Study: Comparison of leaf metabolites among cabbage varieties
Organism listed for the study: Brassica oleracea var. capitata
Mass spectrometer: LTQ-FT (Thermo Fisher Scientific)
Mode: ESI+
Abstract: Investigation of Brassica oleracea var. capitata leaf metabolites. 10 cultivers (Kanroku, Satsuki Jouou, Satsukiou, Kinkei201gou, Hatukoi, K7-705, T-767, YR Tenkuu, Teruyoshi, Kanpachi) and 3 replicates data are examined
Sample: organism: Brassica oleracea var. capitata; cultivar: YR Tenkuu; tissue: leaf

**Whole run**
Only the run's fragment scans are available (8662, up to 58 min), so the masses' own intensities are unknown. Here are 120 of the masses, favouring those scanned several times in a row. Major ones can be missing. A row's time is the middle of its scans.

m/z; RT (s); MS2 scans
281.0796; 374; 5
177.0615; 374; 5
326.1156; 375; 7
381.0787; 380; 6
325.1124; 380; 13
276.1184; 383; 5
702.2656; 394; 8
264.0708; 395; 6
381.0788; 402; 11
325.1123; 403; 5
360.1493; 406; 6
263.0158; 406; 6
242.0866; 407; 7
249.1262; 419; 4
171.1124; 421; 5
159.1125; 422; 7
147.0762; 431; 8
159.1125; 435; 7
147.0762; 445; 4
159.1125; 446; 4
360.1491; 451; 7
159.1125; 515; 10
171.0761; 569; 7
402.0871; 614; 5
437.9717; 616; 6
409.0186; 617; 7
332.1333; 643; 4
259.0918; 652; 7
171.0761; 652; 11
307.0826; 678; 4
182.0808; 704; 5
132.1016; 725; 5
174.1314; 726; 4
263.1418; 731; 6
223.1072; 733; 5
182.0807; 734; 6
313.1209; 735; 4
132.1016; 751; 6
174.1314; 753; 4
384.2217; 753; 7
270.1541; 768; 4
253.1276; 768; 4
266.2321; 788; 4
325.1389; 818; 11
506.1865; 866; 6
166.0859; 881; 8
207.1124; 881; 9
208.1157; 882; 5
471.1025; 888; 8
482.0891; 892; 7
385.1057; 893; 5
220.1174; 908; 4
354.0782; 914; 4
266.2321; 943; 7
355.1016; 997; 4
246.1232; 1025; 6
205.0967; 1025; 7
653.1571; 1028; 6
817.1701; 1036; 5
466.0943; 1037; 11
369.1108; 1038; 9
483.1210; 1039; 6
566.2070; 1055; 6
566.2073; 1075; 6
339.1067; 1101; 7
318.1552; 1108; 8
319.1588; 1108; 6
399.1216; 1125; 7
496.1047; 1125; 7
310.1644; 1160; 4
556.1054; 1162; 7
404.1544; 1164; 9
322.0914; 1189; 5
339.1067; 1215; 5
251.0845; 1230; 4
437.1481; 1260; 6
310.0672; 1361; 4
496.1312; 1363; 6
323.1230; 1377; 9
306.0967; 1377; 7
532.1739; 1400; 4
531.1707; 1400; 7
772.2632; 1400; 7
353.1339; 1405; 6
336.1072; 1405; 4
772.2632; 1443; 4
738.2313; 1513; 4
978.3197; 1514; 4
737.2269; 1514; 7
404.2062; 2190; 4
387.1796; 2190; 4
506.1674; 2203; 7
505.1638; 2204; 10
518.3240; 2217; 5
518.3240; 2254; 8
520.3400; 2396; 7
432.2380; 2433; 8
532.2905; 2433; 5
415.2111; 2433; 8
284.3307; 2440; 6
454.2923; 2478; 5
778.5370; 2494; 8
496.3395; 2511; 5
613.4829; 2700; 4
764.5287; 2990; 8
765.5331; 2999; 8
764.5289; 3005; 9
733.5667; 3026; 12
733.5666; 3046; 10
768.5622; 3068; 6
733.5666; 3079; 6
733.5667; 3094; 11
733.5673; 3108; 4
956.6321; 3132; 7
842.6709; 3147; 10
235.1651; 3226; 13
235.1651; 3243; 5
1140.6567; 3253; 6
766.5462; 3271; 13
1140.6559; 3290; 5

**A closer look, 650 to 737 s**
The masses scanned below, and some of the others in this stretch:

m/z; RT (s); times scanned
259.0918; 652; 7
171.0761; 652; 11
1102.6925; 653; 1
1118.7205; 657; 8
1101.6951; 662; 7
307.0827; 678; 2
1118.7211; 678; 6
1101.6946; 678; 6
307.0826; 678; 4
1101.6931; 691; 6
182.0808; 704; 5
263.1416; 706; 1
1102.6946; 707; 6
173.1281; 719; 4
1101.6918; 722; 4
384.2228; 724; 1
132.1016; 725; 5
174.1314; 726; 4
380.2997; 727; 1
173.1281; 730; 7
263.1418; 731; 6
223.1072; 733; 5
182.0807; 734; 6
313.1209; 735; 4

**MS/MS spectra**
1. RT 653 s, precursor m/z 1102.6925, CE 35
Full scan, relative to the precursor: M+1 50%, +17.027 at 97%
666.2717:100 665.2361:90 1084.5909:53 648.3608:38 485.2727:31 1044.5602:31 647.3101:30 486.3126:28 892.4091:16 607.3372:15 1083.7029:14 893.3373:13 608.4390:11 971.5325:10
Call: Tentatively Aureobasidin A, CCC(C)C1NC(=O)C2CCCN2C(=O)C(Cc2ccccc2)N(C)C(=O)C(Cc2ccccc2)NC(=O)C(C(C)C)N(C)C(=O)C(C(C)CC)OC(=O)C(C(C)(C)O)N(C)C(=O)C(CC(C)C)NC(=O)C(C(C)C)N(C)C1=O or a related isomer (C60H92N8O11, [M+H]+). What was isolated is the M+1 isotope of that ion. Confidence 0.51.

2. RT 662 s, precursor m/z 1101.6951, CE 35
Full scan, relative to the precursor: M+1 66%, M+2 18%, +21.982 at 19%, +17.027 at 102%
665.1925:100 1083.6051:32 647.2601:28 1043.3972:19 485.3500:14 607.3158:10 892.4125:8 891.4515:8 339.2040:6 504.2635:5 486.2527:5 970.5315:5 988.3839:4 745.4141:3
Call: Tentatively Aureobasidin A, CCC(C)C1NC(=O)C2CCCN2C(=O)C(Cc2ccccc2)N(C)C(=O)C(Cc2ccccc2)NC(=O)C(C(C)C)N(C)C(=O)C(C(C)CC)OC(=O)C(C(C)(C)O)N(C)C(=O)C(CC(C)C)NC(=O)C(C(C)C)N(C)C1=O or a related isomer (C60H92N8O11, [M+H]+). This scan alone may not settle the call. Confidence 0.52.
Peak assignments:
m/z 665.1925 C29H29N8O11+

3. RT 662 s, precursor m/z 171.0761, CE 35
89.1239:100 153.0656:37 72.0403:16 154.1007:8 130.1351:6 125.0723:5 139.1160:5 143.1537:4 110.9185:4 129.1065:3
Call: Tentative composition C7H11N2O3+. The call may need more than this one scan. Much of the strong signal is not assigned to this ion.

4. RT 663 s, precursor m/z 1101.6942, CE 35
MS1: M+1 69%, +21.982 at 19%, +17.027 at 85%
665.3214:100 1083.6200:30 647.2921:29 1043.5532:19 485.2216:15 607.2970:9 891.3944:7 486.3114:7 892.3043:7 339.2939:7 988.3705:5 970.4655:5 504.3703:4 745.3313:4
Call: Tentatively Aureobasidin A, CCC(C)C1NC(=O)C2CCCN2C(=O)C(Cc2ccccc2)N(C)C(=O)C(Cc2ccccc2)NC(=O)C(C(C)C)N(C)C(=O)C(C(C)CC)OC(=O)C(C(C)(C)O)N(C)C(=O)C(CC(C)C)NC(=O)C(C(C)C)N(C)C1=O or a related isomer (C60H92N8O11, [M+H]+). This scan alone may not settle the call. Confidence 0.52.

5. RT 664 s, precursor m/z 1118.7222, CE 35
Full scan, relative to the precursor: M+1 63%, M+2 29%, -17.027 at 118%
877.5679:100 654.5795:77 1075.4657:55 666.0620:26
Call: Tentative composition C60H96N9O11+. This ion alone may not settle the call. Confidence 0.83.

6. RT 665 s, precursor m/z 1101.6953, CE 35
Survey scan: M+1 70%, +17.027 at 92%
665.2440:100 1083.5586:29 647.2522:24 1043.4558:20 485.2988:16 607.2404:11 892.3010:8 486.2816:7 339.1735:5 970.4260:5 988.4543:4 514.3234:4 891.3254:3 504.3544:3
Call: Tentatively Aureobasidin A, CCC(C)C1NC(=O)C2CCCN2C(=O)C(Cc2ccccc2)N(C)C(=O)C(Cc2ccccc2)NC(=O)C(C(C)C)N(C)C(=O)C(C(C)CC)OC(=O)C(C(C)(C)O)N(C)C(=O)C(CC(C)C)NC(=O)C(C(C)C)N(C)C1=O or a related isomer (C60H92N8O11, [M+H]+). Confidence 0.56.
Peak assignments:
m/z 665.2440 C33H37N4O11+

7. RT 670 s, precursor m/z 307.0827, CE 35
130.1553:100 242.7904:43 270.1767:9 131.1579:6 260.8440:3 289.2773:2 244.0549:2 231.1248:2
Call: Likely multiply charged ion. This ion alone may not settle the call. Confidence 0.90.

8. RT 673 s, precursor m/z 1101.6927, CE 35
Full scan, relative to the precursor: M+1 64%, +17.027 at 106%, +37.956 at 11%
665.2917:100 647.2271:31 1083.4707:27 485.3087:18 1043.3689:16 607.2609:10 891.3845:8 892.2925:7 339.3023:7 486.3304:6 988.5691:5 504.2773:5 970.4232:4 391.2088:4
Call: Tentatively Aureobasidin A, CCC(C)C1NC(=O)C2CCCN2C(=O)C(Cc2ccccc2)N(C)C(=O)C(Cc2ccccc2)NC(=O)C(C(C)C)N(C)C(=O)C(C(C)CC)OC(=O)C(C(C)(C)O)N(C)C(=O)C(CC(C)C)NC(=O)C(C(C)C)N(C)C1=O or a related isomer (C60H92N8O11, [M+H]+). Confidence 0.56.
Peak assignments:
m/z 988.5691 C53H78N7O11+

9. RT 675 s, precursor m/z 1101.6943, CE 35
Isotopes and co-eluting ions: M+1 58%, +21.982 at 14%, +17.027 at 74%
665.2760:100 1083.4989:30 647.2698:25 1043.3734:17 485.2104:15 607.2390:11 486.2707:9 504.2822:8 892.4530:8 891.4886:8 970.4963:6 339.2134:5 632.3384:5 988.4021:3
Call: Tentatively Aureobasidin A, CCC(C)C1NC(=O)C2CCCN2C(=O)C(Cc2ccccc2)N(C)C(=O)C(Cc2ccccc2)NC(=O)C(C(C)C)N(C)C(=O)C(C(C)CC)OC(=O)C(C(C)(C)O)N(C)C(=O)C(CC(C)C)NC(=O)C(C(C)C)N(C)C1=O or a related isomer (C60H92N8O11, [M+H]+). This scan alone may not settle the call. Confidence 0.52.

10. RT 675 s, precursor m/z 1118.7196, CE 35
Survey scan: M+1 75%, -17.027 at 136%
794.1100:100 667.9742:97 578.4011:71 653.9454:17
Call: Tentative composition C60H96N9O11+. This ion alone may not settle the call. Much of the strong signal is not assigned to this ion.

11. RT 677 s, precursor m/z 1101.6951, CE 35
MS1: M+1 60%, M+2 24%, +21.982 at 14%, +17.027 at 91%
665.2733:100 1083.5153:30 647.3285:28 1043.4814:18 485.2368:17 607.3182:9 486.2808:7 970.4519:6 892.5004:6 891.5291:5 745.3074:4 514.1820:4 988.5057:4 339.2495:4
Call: Tentatively Aureobasidin A, CCC(C)C1NC(=O)C2CCCN2C(=O)C(Cc2ccccc2)N(C)C(=O)C(Cc2ccccc2)NC(=O)C(C(C)C)N(C)C(=O)C(C(C)CC)OC(=O)C(C(C)(C)O)N(C)C(=O)C(CC(C)C)NC(=O)C(C(C)C)N(C)C1=O or a related isomer (C60H92N8O11, [M+H]+). This scan alone may not settle the call. Confidence 0.52.
Peak assignments:
m/z 745.3074 C39H45N4O11+
m/z 892.5004 C48H70N5O11+

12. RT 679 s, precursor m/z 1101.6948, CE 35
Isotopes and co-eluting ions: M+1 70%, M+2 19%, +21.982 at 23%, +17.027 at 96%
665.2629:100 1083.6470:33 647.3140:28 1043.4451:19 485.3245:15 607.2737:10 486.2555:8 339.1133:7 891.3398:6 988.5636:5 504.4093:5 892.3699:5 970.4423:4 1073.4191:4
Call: Tentatively Aureobasidin A, CCC(C)C1NC(=O)C2CCCN2C(=O)C(Cc2ccccc2)N(C)C(=O)C(Cc2ccccc2)NC(=O)C(C(C)C)N(C)C(=O)C(C(C)CC)OC(=O)C(C(C)(C)O)N(C)C(=O)C(CC(C)C)NC(=O)C(C(C)C)N(C)C1=O or a related isomer (C60H92N8O11, [M+H]+). This scan alone may not settle the call. Confidence 0.52.

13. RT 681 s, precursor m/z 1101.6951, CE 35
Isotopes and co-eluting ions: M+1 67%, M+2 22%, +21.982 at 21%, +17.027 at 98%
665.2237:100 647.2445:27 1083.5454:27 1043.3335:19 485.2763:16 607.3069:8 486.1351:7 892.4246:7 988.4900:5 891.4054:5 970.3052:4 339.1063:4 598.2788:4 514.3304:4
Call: Tentatively Aureobasidin A, CCC(C)C1NC(=O)C2CCCN2C(=O)C(Cc2ccccc2)N(C)C(=O)C(Cc2ccccc2)NC(=O)C(C(C)C)N(C)C(=O)C(C(C)CC)OC(=O)C(C(C)(C)O)N(C)C(=O)C(CC(C)C)NC(=O)C(C(C)C)N(C)C1=O or a related isomer (C60H92N8O11, [M+H]+). This scan alone may not settle the call. Confidence 0.52.
Peak assignments:
m/z 665.2237 C31H33N6O11+

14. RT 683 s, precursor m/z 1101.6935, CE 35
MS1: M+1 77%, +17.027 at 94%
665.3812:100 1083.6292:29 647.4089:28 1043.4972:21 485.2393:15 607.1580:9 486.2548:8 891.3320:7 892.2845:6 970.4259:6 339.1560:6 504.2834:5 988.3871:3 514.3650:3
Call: Tentatively Aureobasidin A, CCC(C)C1NC(=O)C2CCCN2C(=O)C(Cc2ccccc2)N(C)C(=O)C(Cc2ccccc2)NC(=O)C(C(C)C)N(C)C(=O)C(C(C)CC)OC(=O)C(C(C)(C)O)N(C)C(=O)C(CC(C)C)NC(=O)C(C(C)C)N(C)C1=O or a related isomer (C60H92N8O11, [M+H]+). Confidence 0.56. Class: Peptidomimetics.
Peak assignments:
m/z 607.1580 C26H23N8O10+

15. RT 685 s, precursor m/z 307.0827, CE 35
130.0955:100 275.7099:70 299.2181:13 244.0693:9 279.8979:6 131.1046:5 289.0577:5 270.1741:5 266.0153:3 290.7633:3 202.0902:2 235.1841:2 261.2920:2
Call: Likely multiply charged ion. This ion alone may not settle the call. Confidence 0.90.

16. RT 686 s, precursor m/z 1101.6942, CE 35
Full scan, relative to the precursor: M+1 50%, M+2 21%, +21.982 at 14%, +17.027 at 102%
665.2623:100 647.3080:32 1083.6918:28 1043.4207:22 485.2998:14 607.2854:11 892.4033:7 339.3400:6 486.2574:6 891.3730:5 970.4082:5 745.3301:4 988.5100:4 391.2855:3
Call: Tentatively Aureobasidin A, CCC(C)C1NC(=O)C2CCCN2C(=O)C(Cc2ccccc2)N(C)C(=O)C(Cc2ccccc2)NC(=O)C(C(C)C)N(C)C(=O)C(C(C)CC)OC(=O)C(C(C)(C)O)N(C)C(=O)C(CC(C)C)NC(=O)C(C(C)C)N(C)C1=O or a related isomer (C60H92N8O11, [M+H]+). This scan alone may not settle the call. Confidence 0.52.
Peak assignments:
m/z 339.3400 C21H43N2O+
m/z 1083.6918 C60H91N8O10+ loss of H2O

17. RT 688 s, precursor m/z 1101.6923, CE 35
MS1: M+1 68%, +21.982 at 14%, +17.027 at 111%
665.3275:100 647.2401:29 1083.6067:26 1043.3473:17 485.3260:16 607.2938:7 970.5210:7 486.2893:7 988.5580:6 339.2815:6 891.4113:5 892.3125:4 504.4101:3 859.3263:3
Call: Tentatively Aureobasidin A, CCC(C)C1NC(=O)C2CCCN2C(=O)C(Cc2ccccc2)N(C)C(=O)C(Cc2ccccc2)NC(=O)C(C(C)C)N(C)C(=O)C(C(C)CC)OC(=O)C(C(C)(C)O)N(C)C(=O)C(CC(C)C)NC(=O)C(C(C)C)N(C)C1=O or a related isomer (C60H92N8O11, [M+H]+). This scan alone may not settle the call. Confidence 0.52.

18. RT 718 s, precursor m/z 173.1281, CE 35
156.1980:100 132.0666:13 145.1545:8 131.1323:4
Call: Tentative composition C8H17N2O2+. This scan alone may not settle the call. Much of the strong signal is not assigned to this ion.

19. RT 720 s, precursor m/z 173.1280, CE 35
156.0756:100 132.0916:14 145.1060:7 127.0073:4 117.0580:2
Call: Composition C8H17N2O2+; not identified further. This scan alone may not settle the call. Much of the strong signal is not assigned to this ion.

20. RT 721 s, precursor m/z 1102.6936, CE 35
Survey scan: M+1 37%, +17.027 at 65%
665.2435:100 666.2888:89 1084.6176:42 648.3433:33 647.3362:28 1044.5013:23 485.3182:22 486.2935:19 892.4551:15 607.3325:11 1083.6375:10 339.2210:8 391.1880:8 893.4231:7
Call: Tentatively Aureobasidin A, CCC(C)C1NC(=O)C2CCCN2C(=O)C(Cc2ccccc2)N(C)C(=O)C(Cc2ccccc2)NC(=O)C(C(C)C)N(C)C(=O)C(C(C)CC)OC(=O)C(C(C)(C)O)N(C)C(=O)C(CC(C)C)NC(=O)C(C(C)C)N(C)C1=O or a related isomer (C60H92N8O11, [M+H]+). What was isolated is the M+1 isotope of that ion. Confidence 0.52.

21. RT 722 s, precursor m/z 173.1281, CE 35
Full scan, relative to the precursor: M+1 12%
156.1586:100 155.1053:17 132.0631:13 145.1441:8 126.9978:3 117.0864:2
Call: Composition C8H17N2O2+; not identified further. This scan alone may not settle the call. Much of the strong signal is not assigned to this ion.

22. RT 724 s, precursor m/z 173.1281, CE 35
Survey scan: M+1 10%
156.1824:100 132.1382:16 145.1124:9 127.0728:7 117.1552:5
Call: Tentative composition C8H17N2O2+. This ion alone may not settle the call. Much of the strong signal is not assigned to this ion.

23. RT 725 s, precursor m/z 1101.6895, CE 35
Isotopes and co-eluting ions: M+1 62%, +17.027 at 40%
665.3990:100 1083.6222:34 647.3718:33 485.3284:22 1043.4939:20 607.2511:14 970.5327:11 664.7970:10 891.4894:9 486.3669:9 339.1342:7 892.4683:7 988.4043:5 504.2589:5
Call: Tentatively Aureobasidin A, CCC(C)C1NC(=O)C2CCCN2C(=O)C(Cc2ccccc2)N(C)C(=O)C(Cc2ccccc2)NC(=O)C(C(C)C)N(C)C(=O)C(C(C)CC)OC(=O)C(C(C)(C)O)N(C)C(=O)C(CC(C)C)NC(=O)C(C(C)C)N(C)C1=O or a related isomer (C60H92N8O11, [M+H]+). Confidence 0.56.

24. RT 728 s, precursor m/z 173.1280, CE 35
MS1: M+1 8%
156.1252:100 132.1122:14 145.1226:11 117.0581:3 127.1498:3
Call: Tentative composition C8H17N2O2+. This ion alone may not settle the call. Confidence 0.54.

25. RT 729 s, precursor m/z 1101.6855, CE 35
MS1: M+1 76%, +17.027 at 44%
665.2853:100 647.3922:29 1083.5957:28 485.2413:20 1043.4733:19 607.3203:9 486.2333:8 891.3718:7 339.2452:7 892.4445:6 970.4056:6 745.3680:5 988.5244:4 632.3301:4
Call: Tentatively Aureobasidin A, CCC(C)C1NC(=O)C2CCCN2C(=O)C(Cc2ccccc2)N(C)C(=O)C(Cc2ccccc2)NC(=O)C(C(C)C)N(C)C(=O)C(C(C)CC)OC(=O)C(C(C)(C)O)N(C)C(=O)C(CC(C)C)NC(=O)C(C(C)C)N(C)C1=O or a related isomer (C60H92N8O11, [M+H]+). This scan alone may not settle the call. Confidence 0.52.

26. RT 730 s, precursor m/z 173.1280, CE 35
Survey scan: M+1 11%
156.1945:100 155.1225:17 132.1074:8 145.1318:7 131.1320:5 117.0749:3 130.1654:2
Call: Tentative composition C8H17N2O2+. This ion alone may not settle the call. Much of the strong signal is not assigned to this ion.

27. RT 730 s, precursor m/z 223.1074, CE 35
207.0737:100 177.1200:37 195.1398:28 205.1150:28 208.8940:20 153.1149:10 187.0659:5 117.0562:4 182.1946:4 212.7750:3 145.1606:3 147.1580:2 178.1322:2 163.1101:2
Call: Tentative composition C11H15N2O3+. This ion alone may not settle the call. Much of the strong signal is not assigned to this ion.

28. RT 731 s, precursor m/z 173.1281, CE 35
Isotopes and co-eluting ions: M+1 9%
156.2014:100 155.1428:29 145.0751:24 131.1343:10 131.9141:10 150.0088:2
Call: Tentative composition C8H17N2O2+. This scan alone may not settle the call. Much of the strong signal is not assigned to this ion.

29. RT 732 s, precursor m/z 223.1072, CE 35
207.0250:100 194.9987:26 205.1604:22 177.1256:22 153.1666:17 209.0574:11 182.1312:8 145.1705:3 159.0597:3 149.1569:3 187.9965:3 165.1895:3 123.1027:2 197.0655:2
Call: Tentative composition C11H15N2O3+. This ion alone may not settle the call. Much of the strong signal is not assigned to this ion.

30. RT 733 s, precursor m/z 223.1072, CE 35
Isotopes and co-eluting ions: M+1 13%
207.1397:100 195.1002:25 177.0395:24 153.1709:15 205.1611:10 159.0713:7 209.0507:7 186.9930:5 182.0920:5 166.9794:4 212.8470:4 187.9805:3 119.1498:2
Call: Tentative composition C11H15N2O3+. This ion alone may not settle the call. Much of the strong signal is not assigned to this ion.

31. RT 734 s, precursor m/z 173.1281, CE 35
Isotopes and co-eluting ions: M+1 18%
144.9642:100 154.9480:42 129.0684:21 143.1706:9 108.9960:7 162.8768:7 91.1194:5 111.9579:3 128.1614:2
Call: Tentative composition C8H17N2O2+. This scan alone may not settle the call. Much of the strong signal is not assigned to this ion.

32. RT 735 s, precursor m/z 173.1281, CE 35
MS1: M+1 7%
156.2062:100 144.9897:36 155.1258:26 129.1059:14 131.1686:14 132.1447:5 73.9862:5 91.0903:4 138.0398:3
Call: Tentative composition C8H17N2O2+. This scan alone may not settle the call. Much of the strong signal is not assigned to this ion.

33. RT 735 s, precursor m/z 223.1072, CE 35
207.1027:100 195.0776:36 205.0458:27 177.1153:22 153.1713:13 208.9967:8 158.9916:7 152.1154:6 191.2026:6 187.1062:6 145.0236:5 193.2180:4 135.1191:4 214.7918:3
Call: Tentative composition C11H15N2O3+. This ion alone may not settle the call. Much of the strong signal is not assigned to this ion.

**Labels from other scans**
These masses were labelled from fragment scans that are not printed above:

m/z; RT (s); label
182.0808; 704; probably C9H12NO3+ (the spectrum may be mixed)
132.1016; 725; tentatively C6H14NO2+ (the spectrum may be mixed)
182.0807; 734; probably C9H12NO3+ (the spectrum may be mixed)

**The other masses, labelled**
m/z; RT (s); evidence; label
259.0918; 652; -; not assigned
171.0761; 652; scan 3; tentatively C7H11N2O3+ (the spectrum may be mixed)
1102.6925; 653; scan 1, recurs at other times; perhaps an isotope peak of C60H93N8O11+ (perhaps background, or a peak's tail)
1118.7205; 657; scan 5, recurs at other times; tentatively C60H96N9O11+ (perhaps background, or a peak's tail)
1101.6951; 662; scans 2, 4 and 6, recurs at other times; tentatively Aureobasidin A or an isomer, C60H92N8O11 [M+H]+ (perhaps background, or a peak's tail)
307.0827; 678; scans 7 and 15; probably a multiply charged ion
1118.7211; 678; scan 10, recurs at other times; tentatively C60H96N9O11+ (the spectrum may be mixed) (perhaps background, or a peak's tail)
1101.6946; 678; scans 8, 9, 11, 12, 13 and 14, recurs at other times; tentatively Aureobasidin A or an isomer, C60H92N8O11 [M+H]+ (perhaps background, or a peak's tail)
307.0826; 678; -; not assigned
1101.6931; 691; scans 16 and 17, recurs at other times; tentatively Aureobasidin A or an isomer, C60H92N8O11 [M+H]+ (perhaps background, or a peak's tail)
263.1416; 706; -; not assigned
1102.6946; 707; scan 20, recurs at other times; perhaps an isotope peak of C60H93N8O11+ (perhaps background, or a peak's tail)
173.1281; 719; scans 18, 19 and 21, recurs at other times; tentatively C8H17N2O2+ (the spectrum may be mixed) (perhaps background, or a peak's tail)
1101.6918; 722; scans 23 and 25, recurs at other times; tentatively Aureobasidin A or an isomer, C60H92N8O11 [M+H]+ (perhaps background, or a peak's tail)
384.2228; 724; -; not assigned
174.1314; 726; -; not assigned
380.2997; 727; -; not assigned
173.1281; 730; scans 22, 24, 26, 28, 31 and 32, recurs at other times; tentatively C8H17N2O2+ (the spectrum may be mixed) (perhaps background, or a peak's tail)
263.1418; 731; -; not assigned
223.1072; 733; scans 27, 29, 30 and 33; tentatively C11H15N2O3+ (the spectrum may be mixed)
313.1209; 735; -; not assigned